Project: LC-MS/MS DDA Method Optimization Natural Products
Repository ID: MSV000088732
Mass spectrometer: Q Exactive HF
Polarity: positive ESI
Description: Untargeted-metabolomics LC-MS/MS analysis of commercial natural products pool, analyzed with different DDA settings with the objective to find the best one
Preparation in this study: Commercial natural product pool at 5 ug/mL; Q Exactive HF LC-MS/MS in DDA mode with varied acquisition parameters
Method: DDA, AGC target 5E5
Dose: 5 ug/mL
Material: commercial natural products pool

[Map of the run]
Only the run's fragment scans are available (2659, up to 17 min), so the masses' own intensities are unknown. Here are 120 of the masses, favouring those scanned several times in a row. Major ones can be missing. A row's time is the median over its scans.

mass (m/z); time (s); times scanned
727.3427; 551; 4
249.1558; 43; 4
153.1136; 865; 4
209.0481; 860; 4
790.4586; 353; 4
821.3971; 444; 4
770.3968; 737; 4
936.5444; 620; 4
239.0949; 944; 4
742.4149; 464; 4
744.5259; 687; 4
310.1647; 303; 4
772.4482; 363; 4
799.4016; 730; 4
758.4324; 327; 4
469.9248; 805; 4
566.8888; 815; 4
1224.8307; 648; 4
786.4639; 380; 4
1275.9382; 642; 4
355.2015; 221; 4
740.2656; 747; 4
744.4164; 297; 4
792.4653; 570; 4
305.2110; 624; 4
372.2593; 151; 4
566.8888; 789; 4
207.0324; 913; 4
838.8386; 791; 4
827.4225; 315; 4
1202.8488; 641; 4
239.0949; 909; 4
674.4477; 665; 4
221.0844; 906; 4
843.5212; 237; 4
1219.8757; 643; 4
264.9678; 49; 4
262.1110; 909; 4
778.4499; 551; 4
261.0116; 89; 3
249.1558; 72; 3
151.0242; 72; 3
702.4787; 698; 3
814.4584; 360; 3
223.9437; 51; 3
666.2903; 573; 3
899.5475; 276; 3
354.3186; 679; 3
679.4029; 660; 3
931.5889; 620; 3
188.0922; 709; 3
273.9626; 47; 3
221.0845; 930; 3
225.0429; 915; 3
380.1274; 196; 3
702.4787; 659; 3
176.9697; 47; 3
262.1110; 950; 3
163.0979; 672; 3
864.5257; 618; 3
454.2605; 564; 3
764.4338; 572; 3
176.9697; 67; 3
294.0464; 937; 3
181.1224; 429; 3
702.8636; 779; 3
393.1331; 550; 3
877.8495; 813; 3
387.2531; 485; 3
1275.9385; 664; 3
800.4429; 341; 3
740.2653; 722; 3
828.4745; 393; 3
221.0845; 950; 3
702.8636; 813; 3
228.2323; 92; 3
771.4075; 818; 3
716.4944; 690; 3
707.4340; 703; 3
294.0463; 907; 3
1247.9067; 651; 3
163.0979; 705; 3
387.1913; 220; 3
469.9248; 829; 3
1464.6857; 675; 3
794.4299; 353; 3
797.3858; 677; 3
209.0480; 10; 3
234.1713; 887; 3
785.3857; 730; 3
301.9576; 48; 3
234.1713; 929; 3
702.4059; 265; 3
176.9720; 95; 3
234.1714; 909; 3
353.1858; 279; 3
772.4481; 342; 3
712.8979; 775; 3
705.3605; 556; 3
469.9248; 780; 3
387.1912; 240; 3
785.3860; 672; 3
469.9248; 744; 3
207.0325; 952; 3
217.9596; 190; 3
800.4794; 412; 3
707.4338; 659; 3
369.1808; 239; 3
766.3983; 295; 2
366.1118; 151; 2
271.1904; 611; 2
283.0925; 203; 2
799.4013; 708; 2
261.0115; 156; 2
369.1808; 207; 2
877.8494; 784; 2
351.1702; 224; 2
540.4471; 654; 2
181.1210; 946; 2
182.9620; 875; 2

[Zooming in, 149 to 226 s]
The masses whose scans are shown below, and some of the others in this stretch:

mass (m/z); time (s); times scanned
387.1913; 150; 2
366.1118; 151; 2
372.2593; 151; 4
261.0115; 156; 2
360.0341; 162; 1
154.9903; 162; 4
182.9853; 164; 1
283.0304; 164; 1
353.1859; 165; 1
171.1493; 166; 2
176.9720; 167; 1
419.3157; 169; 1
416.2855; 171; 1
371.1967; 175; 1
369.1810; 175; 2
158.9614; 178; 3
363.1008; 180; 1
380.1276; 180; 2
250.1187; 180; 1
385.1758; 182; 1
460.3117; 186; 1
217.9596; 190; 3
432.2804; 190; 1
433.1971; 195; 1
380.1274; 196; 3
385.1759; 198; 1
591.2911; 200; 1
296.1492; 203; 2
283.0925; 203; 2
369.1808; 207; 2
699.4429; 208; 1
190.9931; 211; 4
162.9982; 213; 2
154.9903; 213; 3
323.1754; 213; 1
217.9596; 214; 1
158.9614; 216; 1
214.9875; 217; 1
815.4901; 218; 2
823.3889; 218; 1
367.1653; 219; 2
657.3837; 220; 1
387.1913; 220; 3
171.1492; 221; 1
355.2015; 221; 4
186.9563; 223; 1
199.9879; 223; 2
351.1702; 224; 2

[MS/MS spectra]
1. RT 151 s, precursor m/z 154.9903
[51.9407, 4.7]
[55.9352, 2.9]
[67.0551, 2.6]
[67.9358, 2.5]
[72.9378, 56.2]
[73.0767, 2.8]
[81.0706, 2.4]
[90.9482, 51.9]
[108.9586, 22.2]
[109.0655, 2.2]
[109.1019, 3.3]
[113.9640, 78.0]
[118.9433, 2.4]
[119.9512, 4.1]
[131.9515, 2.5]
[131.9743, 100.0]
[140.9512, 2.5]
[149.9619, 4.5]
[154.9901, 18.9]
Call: Likely inorganic or metal-containing ion.

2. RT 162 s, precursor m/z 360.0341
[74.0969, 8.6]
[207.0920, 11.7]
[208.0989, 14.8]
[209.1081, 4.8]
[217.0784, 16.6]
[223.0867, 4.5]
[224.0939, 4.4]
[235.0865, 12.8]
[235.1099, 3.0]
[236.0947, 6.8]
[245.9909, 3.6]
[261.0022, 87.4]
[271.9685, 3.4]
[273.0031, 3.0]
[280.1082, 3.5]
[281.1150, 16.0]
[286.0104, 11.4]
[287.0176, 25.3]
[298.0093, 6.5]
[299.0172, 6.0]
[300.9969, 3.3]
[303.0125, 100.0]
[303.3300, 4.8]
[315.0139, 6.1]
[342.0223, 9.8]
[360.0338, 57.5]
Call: Fragment formulas: 303.0125 C14H12BrN2O+, 261.0022 C12H10BrN2+. Likely formula C16H14BrN3O2 ([M+H]+, ion C16H15BrN3O2+).

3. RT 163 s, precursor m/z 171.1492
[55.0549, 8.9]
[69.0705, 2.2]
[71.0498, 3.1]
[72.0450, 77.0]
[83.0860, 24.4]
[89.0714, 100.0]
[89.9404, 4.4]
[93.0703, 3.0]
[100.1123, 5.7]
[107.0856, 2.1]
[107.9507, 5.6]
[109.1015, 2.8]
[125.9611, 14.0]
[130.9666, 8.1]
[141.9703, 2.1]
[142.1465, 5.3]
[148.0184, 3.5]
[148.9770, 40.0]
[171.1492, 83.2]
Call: Assigned product ions: 89.0714 C3H9N2O+, 72.0450 C3H6NO+. Likely formula C9H18N2O ([M+H]+, ion C9H19N2O+).
Chance of each structure for C9H18N2O [M+H]+:
  3-Cyclohexyl-1,1-dimethylurea, CN(C)C(=O)NC1CCCCC1: 49%
  something else: 51%

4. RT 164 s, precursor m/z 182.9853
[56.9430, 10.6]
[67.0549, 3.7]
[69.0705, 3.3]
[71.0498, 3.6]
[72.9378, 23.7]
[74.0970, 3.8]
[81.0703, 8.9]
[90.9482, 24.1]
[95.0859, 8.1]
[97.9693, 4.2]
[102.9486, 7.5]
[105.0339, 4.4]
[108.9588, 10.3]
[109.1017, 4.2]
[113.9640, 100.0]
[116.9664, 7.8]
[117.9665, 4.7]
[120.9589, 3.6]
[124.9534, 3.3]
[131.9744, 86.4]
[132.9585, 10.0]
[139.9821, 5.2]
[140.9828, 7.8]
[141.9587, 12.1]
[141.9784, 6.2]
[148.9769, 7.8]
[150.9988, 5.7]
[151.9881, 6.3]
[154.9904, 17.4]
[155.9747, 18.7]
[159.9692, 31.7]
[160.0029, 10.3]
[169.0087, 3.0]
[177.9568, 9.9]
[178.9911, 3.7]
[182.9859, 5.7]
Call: Likely inorganic or metal-containing ion.

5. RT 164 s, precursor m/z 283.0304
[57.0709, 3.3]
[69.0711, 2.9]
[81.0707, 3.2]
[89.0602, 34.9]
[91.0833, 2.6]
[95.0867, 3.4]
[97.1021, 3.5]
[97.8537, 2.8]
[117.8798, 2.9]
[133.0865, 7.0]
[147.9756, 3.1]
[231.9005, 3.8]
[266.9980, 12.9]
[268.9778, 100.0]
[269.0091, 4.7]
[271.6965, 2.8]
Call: Formula: undetermined. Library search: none.

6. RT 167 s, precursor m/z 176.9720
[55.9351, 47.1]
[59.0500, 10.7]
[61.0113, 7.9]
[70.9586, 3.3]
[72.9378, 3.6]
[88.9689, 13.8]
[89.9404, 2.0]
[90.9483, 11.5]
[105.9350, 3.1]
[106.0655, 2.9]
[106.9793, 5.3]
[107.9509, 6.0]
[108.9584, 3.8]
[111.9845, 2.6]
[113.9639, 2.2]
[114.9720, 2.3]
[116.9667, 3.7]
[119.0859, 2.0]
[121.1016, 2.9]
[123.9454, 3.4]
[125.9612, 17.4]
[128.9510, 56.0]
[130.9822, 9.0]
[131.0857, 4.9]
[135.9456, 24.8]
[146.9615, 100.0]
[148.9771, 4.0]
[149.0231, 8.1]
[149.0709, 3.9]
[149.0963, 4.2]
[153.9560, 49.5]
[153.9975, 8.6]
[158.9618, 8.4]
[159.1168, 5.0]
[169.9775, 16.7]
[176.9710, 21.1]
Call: Likely inorganic or metal-containing ion.

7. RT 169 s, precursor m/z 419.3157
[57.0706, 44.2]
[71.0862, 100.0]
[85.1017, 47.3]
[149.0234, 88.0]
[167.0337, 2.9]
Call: Fragments: 149.0234 C8H5O3+, 85.1017 C6H13+, 71.0862 C5H11+. Likely formula C26H42O4 ([M+H]+, ion C26H43O4+).

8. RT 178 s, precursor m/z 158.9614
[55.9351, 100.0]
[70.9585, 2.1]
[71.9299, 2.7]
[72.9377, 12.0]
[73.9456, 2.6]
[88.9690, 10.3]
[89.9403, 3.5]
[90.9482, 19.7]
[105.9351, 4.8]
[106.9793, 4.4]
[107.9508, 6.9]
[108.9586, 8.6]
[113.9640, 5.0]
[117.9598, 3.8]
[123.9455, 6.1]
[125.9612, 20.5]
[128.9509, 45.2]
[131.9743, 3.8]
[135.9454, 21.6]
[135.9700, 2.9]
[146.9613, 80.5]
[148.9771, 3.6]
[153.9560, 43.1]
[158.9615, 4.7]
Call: Likely salt cluster ion.

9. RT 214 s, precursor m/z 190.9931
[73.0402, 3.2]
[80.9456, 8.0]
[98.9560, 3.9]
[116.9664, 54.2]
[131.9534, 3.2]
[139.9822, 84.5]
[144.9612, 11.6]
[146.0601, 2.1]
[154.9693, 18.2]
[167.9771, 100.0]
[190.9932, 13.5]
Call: Likely inorganic or metal-containing ion.

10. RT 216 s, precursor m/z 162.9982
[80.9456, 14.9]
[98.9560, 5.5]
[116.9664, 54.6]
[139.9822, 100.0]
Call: Likely inorganic or metal-containing ion.

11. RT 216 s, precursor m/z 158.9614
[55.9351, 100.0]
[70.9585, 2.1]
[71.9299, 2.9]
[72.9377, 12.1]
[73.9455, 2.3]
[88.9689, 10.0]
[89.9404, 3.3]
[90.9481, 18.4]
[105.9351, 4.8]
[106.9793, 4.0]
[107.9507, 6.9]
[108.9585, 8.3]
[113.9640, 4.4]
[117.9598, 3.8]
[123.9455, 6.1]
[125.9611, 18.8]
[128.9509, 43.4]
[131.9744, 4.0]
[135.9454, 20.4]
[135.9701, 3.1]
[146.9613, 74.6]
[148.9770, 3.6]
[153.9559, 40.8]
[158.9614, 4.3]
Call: Likely salt cluster ion.

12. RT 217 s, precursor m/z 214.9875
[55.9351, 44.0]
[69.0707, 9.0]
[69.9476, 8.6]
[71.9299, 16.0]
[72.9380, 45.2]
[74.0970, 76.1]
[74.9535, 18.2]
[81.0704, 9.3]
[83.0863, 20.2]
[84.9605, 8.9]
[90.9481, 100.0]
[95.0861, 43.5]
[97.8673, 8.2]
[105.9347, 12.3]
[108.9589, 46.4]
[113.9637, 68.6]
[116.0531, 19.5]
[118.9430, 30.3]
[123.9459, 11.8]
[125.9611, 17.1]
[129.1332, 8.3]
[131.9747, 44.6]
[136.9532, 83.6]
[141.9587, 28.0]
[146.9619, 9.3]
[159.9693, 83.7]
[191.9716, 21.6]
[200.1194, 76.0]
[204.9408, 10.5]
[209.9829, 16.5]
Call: Likely inorganic or metal-containing ion.

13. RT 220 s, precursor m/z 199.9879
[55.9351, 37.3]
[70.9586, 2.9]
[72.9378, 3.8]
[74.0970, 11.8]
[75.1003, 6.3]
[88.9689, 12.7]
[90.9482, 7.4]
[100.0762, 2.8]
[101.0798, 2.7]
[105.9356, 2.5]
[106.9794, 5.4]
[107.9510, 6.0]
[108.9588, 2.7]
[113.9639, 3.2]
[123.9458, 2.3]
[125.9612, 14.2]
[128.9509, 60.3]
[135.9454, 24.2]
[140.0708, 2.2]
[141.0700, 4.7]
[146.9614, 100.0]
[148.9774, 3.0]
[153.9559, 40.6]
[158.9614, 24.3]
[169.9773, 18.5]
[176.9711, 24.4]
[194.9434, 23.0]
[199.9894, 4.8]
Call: Likely inorganic or metal-containing ion.

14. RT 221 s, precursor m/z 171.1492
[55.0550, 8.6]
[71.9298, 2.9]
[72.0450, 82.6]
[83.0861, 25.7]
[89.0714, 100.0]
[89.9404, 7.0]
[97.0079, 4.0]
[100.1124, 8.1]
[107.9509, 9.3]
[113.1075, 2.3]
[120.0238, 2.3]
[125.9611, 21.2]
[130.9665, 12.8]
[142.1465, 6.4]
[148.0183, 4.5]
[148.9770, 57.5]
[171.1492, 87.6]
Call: Assigned product ions: 89.0714 C3H9N2O+, 83.0861 C6H11+, 72.0450 C3H6NO+, 55.0550 C4H7+. Tentatively 3-Cyclohexyl-1,1-dimethylurea, CN(C)C(=O)NC1CCCCC1 or a related isomer (C9H18N2O, [M+H]+).
Chance of each structure for C9H18N2O [M+H]+:
  3-Cyclohexyl-1,1-dimethylurea, CN(C)C(=O)NC1CCCCC1: 48%
  something else: 52%

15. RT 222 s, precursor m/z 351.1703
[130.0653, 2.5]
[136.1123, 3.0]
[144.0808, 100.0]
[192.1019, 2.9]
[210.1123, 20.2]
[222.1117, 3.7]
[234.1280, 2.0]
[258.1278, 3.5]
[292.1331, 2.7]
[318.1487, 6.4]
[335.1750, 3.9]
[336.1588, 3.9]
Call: Assigned ions: 210.1123 C11H16NO3+, 144.0808 C10H10N+. Likely formula C21H22N2O3 ([M+H]+, ion C21H23N2O3+).
Chance of each structure for C21H22N2O3 [M+H]+:
  19-epi-Cathenamine, COC(=O)C1=COC(C)C2=CN3CCc4c([nH]c5ccccc45)C3CC12: 15%
  C=CC1=CN2CCc3c([nH]c4ccccc34)C2CC1C(=CO)C(=O)OC: 9%
  vallesiachotamine, CC=C(C=O)C1CC2c3[nH]c4ccccc4c3CCN2C=C1C(=O)OC: 3%
  something else: 73%

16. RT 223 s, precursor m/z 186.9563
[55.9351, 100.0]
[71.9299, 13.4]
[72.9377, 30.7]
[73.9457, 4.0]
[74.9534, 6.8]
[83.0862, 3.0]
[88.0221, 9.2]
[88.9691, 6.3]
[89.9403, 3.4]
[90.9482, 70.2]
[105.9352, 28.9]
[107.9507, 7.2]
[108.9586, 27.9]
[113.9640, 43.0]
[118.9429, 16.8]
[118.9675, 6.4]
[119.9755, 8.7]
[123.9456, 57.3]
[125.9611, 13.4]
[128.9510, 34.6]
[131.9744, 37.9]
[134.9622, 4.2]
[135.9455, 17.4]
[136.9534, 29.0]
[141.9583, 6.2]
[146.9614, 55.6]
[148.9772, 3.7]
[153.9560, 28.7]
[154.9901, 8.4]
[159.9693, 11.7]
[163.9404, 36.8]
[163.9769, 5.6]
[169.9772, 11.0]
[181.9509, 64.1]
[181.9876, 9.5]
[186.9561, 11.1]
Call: Likely inorganic or metal-containing ion.

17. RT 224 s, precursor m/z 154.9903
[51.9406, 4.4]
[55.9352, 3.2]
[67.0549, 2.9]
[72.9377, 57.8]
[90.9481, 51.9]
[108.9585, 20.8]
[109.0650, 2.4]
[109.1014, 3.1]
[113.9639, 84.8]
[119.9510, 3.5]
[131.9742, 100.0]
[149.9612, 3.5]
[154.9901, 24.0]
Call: Likely inorganic or metal-containing ion.

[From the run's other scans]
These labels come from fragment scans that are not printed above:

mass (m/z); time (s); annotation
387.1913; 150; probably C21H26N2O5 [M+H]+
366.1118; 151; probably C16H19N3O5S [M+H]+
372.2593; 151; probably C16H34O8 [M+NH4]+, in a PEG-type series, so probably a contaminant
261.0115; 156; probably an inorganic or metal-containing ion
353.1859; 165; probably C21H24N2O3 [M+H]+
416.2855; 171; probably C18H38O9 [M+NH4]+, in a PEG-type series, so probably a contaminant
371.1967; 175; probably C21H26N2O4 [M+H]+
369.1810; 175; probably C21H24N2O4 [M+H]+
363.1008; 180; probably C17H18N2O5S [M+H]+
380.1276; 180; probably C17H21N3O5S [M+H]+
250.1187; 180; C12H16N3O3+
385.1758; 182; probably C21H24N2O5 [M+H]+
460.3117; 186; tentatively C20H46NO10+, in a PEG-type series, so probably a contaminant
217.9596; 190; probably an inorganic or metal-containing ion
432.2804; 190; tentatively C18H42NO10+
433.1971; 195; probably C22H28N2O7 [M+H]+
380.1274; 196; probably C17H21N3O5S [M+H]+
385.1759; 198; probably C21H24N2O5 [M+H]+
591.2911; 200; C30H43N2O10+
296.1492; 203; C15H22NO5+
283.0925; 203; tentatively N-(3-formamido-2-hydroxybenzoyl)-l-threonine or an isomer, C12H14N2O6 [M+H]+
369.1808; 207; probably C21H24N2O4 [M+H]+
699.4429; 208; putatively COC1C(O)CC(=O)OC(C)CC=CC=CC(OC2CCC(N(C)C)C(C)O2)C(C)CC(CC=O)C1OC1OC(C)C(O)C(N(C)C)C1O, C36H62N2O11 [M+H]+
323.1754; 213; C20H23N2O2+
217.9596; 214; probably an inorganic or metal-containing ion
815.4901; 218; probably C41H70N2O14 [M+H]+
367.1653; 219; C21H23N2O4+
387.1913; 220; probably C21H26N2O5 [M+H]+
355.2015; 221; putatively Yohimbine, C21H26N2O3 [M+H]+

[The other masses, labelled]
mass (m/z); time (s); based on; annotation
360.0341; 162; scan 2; probably C16H14BrN3O2 [M+H]+
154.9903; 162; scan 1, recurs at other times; probably an inorganic or metal-containing ion (perhaps background, or a peak's tail)
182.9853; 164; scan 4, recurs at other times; probably an inorganic or metal-containing ion (perhaps background, or a peak's tail)
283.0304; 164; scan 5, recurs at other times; unlabelled (perhaps background, or a peak's tail)
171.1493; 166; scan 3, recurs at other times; probably C9H18N2O [M+H]+ (perhaps background, or a peak's tail)
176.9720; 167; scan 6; probably an inorganic or metal-containing ion
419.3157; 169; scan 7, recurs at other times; probably C26H42O4 [M+H]+ (perhaps background, or a peak's tail)
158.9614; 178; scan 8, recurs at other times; probably a salt cluster ion (perhaps background, or a peak's tail)
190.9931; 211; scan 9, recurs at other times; probably an inorganic or metal-containing ion (perhaps background, or a peak's tail)
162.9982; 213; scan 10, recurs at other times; probably an inorganic or metal-containing ion (perhaps background, or a peak's tail)
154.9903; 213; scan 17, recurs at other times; probably an inorganic or metal-containing ion (perhaps background, or a peak's tail)
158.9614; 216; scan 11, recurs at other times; probably a salt cluster ion (perhaps background, or a peak's tail)
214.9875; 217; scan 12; probably an inorganic or metal-containing ion
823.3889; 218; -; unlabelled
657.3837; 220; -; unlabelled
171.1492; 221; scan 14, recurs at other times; tentatively 3-Cyclohexyl-1,1-dimethylurea or an isomer, C9H18N2O [M+H]+ (perhaps background, or a peak's tail)
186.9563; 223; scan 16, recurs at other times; probably an inorganic or metal-containing ion (perhaps background, or a peak's tail)
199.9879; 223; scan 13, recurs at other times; probably an inorganic or metal-containing ion (perhaps background, or a peak's tail)
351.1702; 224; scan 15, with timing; probably [M+H-2H2O]+ of the molecule that gives 387.1913 (C21H26N2O5)

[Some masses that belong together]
- At 220 s, 2 masses probably come from one molecule, C21H26N2O5: 387.1913 [M+H]+ and 351.1702 [M+H-2H2O]+.